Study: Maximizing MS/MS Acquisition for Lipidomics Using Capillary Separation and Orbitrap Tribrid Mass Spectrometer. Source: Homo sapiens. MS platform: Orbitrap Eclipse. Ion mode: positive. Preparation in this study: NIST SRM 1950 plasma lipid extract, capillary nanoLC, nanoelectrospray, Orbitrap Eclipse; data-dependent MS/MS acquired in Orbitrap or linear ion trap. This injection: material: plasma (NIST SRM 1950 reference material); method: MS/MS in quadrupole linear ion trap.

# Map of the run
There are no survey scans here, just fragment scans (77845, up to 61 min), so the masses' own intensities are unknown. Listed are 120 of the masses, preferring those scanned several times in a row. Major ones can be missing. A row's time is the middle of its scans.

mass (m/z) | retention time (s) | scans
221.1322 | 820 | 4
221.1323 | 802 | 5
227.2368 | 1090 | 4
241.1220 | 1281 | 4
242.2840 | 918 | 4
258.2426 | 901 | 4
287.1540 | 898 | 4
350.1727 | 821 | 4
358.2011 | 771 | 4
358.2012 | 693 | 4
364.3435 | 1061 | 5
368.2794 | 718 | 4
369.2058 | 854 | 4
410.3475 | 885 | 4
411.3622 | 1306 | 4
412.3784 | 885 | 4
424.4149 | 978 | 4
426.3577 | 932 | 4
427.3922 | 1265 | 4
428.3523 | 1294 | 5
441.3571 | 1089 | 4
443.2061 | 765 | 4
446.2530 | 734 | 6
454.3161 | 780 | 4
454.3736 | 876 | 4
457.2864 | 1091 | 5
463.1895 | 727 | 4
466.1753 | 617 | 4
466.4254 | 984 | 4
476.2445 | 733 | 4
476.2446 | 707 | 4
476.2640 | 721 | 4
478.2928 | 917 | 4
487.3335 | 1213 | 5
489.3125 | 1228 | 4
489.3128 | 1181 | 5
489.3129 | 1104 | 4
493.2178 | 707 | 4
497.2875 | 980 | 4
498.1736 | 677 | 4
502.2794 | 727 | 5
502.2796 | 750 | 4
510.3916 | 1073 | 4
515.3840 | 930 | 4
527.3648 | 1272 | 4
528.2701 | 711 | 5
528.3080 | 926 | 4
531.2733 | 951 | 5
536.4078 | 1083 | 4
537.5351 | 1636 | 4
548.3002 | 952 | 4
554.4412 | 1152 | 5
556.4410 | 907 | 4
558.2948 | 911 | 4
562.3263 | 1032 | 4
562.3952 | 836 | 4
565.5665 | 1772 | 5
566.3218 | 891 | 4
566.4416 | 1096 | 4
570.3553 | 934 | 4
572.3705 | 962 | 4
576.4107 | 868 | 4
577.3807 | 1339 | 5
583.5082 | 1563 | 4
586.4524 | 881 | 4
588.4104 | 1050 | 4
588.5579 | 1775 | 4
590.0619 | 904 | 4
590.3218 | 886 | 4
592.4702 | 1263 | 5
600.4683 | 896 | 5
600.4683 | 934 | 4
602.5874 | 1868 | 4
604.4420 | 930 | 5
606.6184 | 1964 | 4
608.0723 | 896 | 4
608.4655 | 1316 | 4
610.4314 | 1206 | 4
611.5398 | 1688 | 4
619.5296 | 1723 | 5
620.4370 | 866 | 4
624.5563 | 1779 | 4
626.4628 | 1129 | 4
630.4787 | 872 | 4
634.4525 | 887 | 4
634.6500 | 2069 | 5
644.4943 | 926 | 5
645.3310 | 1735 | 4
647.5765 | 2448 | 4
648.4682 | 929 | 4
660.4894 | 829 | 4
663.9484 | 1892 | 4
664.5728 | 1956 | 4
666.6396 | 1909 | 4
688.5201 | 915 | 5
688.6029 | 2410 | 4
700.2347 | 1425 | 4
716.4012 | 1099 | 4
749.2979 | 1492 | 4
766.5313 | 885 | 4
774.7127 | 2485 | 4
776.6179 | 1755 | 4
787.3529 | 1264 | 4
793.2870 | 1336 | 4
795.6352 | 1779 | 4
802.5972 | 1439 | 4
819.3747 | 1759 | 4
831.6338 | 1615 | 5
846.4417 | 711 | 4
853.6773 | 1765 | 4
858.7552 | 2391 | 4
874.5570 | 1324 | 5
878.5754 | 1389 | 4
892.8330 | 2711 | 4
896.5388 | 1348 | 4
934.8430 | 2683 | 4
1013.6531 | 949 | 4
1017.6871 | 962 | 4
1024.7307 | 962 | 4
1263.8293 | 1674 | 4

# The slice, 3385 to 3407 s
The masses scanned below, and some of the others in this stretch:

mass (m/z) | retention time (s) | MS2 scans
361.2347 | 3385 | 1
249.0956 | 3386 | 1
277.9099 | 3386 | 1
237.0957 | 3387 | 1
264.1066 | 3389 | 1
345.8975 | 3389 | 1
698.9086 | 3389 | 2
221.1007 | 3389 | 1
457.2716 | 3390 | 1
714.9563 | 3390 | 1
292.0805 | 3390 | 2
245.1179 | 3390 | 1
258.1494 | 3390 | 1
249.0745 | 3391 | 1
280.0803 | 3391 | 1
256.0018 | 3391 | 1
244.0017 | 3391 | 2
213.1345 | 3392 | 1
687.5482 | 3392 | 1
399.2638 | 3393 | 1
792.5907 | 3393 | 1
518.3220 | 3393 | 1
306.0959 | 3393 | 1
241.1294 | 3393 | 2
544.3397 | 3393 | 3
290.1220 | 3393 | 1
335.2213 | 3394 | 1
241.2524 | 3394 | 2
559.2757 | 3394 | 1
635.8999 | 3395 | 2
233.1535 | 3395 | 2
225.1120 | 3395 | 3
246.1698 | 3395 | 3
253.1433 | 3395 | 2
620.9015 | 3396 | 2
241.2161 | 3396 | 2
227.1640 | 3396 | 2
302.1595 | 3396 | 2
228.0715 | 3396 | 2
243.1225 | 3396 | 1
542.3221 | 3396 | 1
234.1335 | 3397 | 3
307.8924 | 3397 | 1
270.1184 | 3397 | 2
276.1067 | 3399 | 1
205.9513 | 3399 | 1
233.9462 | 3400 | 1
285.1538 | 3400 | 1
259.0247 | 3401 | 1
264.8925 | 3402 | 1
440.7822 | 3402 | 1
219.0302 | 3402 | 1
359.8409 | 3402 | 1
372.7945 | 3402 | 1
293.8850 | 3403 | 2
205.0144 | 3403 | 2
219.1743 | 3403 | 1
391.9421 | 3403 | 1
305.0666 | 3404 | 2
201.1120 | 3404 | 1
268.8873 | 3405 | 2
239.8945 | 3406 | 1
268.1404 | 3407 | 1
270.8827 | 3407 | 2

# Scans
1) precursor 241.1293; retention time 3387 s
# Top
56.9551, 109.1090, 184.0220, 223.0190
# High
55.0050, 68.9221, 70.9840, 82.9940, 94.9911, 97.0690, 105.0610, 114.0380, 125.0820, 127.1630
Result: No confident formula. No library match.

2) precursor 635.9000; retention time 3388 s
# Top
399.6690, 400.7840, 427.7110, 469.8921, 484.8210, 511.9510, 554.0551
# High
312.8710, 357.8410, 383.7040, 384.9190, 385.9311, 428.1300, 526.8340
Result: Reads as inorganic or metal-containing ion.

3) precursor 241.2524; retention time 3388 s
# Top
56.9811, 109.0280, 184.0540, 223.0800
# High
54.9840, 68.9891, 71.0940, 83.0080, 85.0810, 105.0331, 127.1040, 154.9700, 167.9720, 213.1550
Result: No confident formula. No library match.

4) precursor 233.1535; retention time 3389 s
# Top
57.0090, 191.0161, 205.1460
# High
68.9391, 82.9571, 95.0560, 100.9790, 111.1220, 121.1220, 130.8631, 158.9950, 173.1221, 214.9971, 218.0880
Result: No confident formula. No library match.

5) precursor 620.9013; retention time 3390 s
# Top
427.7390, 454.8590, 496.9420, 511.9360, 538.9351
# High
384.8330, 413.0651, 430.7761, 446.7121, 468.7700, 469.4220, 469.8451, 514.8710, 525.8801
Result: Reads as inorganic or metal-containing ion.

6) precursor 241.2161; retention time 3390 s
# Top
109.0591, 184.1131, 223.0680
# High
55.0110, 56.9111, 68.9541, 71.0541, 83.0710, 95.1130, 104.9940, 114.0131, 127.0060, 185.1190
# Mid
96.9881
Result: Best ion formula, uncertain: C15H29O2+. Some main peaks are unassigned, so the spectrum may be mixed.

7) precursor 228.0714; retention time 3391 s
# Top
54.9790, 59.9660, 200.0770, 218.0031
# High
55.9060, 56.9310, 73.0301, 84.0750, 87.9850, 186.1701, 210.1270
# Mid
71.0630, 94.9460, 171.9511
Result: Neutral losses: CO to 200.0770. No confident formula. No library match.

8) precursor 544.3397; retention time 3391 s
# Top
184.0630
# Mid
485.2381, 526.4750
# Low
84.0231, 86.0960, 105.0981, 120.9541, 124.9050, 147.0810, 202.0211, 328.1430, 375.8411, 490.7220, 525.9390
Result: The ion is C28H51NO7P+. This scan alone may not settle the call.

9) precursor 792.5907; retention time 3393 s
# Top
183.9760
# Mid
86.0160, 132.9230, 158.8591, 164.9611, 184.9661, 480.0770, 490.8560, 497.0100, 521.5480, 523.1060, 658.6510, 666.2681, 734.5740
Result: Probably PC 38:4, C46H84NO8P, as [M+H-H2O]+.

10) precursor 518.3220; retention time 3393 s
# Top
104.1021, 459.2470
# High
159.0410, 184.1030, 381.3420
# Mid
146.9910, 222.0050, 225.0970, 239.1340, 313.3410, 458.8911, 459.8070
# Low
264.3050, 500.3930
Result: A weak lead: LPC 16:0, C24H50NO7P, [M+Na]+.

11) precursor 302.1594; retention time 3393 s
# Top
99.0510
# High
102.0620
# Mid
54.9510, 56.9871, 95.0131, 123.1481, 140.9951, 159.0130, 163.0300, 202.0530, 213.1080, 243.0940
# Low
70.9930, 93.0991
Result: The ion is C14H24NO6+. This scan alone may not settle the call. Some main peaks are unassigned, so the spectrum may be mixed.

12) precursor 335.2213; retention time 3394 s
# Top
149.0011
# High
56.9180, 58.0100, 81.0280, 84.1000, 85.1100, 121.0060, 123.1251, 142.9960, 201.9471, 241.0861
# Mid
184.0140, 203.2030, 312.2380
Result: No confident formula. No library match.

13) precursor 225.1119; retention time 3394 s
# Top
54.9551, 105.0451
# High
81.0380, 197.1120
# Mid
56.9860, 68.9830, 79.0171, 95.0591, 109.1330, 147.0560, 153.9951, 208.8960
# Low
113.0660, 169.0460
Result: The ion is C12H17O4+. This scan alone may not settle the call.

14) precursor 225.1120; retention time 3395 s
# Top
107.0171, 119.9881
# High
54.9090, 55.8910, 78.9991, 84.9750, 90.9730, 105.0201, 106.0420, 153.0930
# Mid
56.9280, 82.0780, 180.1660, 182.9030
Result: The ion is C12H17O4+. This scan alone may not settle the call. Some main peaks are unassigned, so the spectrum may be mixed.

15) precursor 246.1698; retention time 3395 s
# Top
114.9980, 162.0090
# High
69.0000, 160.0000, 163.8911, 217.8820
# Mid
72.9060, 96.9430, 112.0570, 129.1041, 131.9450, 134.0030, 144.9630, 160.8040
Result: Best ion formula, uncertain: C12H24NO4+. This scan alone may not settle the call. Some main peaks are unassigned, so the spectrum may be mixed.

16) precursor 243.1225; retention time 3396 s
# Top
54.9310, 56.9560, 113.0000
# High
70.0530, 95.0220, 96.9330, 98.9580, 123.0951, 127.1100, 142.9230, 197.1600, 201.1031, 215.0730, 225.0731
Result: Best ion formula, uncertain: C12H19O5+. Another ion of the same compound would help confirm this. Some main peaks are unassigned, so the spectrum may be mixed.

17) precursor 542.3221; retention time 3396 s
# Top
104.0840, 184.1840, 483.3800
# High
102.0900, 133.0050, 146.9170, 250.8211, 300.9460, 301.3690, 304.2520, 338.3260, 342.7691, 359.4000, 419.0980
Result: The ion is C26H50NNaO7P+. Another ion of the same compound would help confirm this.

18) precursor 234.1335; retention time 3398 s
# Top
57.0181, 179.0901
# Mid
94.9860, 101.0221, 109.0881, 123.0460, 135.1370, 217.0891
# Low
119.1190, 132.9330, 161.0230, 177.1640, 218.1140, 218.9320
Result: Best ion formula, uncertain: C10H20NO5+.
Peak formulas, by exact mass:
  179.0901: C7H15O5+ (C3H5N lost)
  101.0221: C4H5O3+

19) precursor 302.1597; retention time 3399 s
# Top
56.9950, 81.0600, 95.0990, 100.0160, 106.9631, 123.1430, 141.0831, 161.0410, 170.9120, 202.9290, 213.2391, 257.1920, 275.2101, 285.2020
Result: The ion is C14H24NO6+. This scan alone may not settle the call. Some main peaks are unassigned, so the spectrum may be mixed.

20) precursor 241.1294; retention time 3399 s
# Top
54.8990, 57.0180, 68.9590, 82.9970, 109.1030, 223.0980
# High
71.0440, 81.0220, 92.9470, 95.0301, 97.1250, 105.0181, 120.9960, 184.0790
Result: No confident formula. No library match.

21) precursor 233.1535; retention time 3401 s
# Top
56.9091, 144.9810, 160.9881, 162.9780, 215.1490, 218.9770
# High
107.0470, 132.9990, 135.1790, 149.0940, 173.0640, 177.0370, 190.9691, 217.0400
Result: No confident formula. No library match.

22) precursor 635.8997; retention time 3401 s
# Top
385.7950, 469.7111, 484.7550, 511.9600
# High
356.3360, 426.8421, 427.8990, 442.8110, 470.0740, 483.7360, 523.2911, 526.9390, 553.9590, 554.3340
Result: Reads as inorganic or metal-containing ion.

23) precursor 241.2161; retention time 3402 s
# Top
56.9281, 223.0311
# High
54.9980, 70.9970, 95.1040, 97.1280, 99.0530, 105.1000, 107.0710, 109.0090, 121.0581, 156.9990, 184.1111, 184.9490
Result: Best ion formula, uncertain: C15H29O2+. Some main peaks are unassigned, so the spectrum may be mixed.

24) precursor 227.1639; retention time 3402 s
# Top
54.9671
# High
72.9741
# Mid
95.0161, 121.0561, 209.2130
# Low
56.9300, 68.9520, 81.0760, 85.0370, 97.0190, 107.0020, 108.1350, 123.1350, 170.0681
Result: The ion is C13H23O3+. This scan alone may not settle the call. Some main peaks are unassigned, so the spectrum may be mixed.

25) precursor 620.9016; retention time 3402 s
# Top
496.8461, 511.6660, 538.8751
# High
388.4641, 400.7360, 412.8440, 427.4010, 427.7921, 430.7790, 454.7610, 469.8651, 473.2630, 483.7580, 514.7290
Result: Reads as inorganic or metal-containing ion.

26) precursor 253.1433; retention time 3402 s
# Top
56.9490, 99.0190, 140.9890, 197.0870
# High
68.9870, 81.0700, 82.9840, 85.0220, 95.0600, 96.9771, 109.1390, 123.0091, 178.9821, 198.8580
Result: No confident formula. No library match.

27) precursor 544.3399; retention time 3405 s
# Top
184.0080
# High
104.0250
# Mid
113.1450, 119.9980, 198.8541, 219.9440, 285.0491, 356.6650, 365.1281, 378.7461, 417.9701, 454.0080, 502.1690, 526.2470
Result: The ion is C28H51NO7P+. This scan alone may not settle the call.

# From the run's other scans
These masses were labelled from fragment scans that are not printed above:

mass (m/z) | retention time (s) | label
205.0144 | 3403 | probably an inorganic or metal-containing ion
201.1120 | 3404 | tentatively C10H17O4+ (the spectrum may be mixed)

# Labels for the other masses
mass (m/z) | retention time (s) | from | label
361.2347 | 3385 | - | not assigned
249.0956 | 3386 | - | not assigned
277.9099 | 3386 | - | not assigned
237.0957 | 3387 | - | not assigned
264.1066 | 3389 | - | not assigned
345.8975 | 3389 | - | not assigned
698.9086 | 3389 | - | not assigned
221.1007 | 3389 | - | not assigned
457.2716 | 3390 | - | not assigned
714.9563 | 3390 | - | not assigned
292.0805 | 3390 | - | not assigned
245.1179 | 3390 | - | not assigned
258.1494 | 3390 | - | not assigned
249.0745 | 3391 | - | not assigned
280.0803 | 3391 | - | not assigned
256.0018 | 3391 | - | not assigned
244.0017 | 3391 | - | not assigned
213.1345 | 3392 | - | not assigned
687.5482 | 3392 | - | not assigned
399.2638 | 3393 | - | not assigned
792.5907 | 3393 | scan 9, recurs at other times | likely PC 38:4, C46H84NO8P [M+H-H2O]+ (perhaps background, or a peak's tail)
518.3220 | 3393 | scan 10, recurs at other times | tentatively LPC 16:0, C24H50NO7P [M+Na]+ (perhaps background, or a peak's tail)
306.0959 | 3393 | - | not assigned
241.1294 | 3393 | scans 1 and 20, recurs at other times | not assigned (perhaps background, or a peak's tail)
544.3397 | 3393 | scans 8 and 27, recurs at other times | probably C28H51NO7P+ (perhaps background, or a peak's tail)
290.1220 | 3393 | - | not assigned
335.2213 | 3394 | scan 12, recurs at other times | not assigned (perhaps background, or a peak's tail)
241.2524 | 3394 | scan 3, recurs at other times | not assigned (perhaps background, or a peak's tail)
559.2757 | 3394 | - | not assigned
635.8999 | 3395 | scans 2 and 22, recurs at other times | probably an inorganic or metal-containing ion (perhaps background, or a peak's tail)
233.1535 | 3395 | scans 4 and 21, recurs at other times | not assigned (perhaps background, or a peak's tail)
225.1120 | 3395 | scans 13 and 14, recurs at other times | probably C12H17O4+ (perhaps background, or a peak's tail)
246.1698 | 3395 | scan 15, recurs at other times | tentatively C12H24NO4+ (the spectrum may be mixed) (perhaps background, or a peak's tail)
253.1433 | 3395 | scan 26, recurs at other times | not assigned (perhaps background, or a peak's tail)
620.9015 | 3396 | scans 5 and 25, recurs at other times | probably an inorganic or metal-containing ion (perhaps background, or a peak's tail)
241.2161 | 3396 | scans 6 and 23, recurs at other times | tentatively C15H29O2+ (the spectrum may be mixed) (perhaps background, or a peak's tail)
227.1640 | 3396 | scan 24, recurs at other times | probably C13H23O3+ (the spectrum may be mixed) (perhaps background, or a peak's tail)
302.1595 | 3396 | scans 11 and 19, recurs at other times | probably C14H24NO6+ (the spectrum may be mixed) (perhaps background, or a peak's tail)
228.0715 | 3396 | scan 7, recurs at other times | not assigned (perhaps background, or a peak's tail)
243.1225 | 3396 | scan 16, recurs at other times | tentatively C12H19O5+ (the spectrum may be mixed) (perhaps background, or a peak's tail)
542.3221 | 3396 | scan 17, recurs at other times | probably C26H50NNaO7P+ (perhaps background, or a peak's tail)
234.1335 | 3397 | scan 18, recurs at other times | tentatively C10H20NO5+ (perhaps background, or a peak's tail)
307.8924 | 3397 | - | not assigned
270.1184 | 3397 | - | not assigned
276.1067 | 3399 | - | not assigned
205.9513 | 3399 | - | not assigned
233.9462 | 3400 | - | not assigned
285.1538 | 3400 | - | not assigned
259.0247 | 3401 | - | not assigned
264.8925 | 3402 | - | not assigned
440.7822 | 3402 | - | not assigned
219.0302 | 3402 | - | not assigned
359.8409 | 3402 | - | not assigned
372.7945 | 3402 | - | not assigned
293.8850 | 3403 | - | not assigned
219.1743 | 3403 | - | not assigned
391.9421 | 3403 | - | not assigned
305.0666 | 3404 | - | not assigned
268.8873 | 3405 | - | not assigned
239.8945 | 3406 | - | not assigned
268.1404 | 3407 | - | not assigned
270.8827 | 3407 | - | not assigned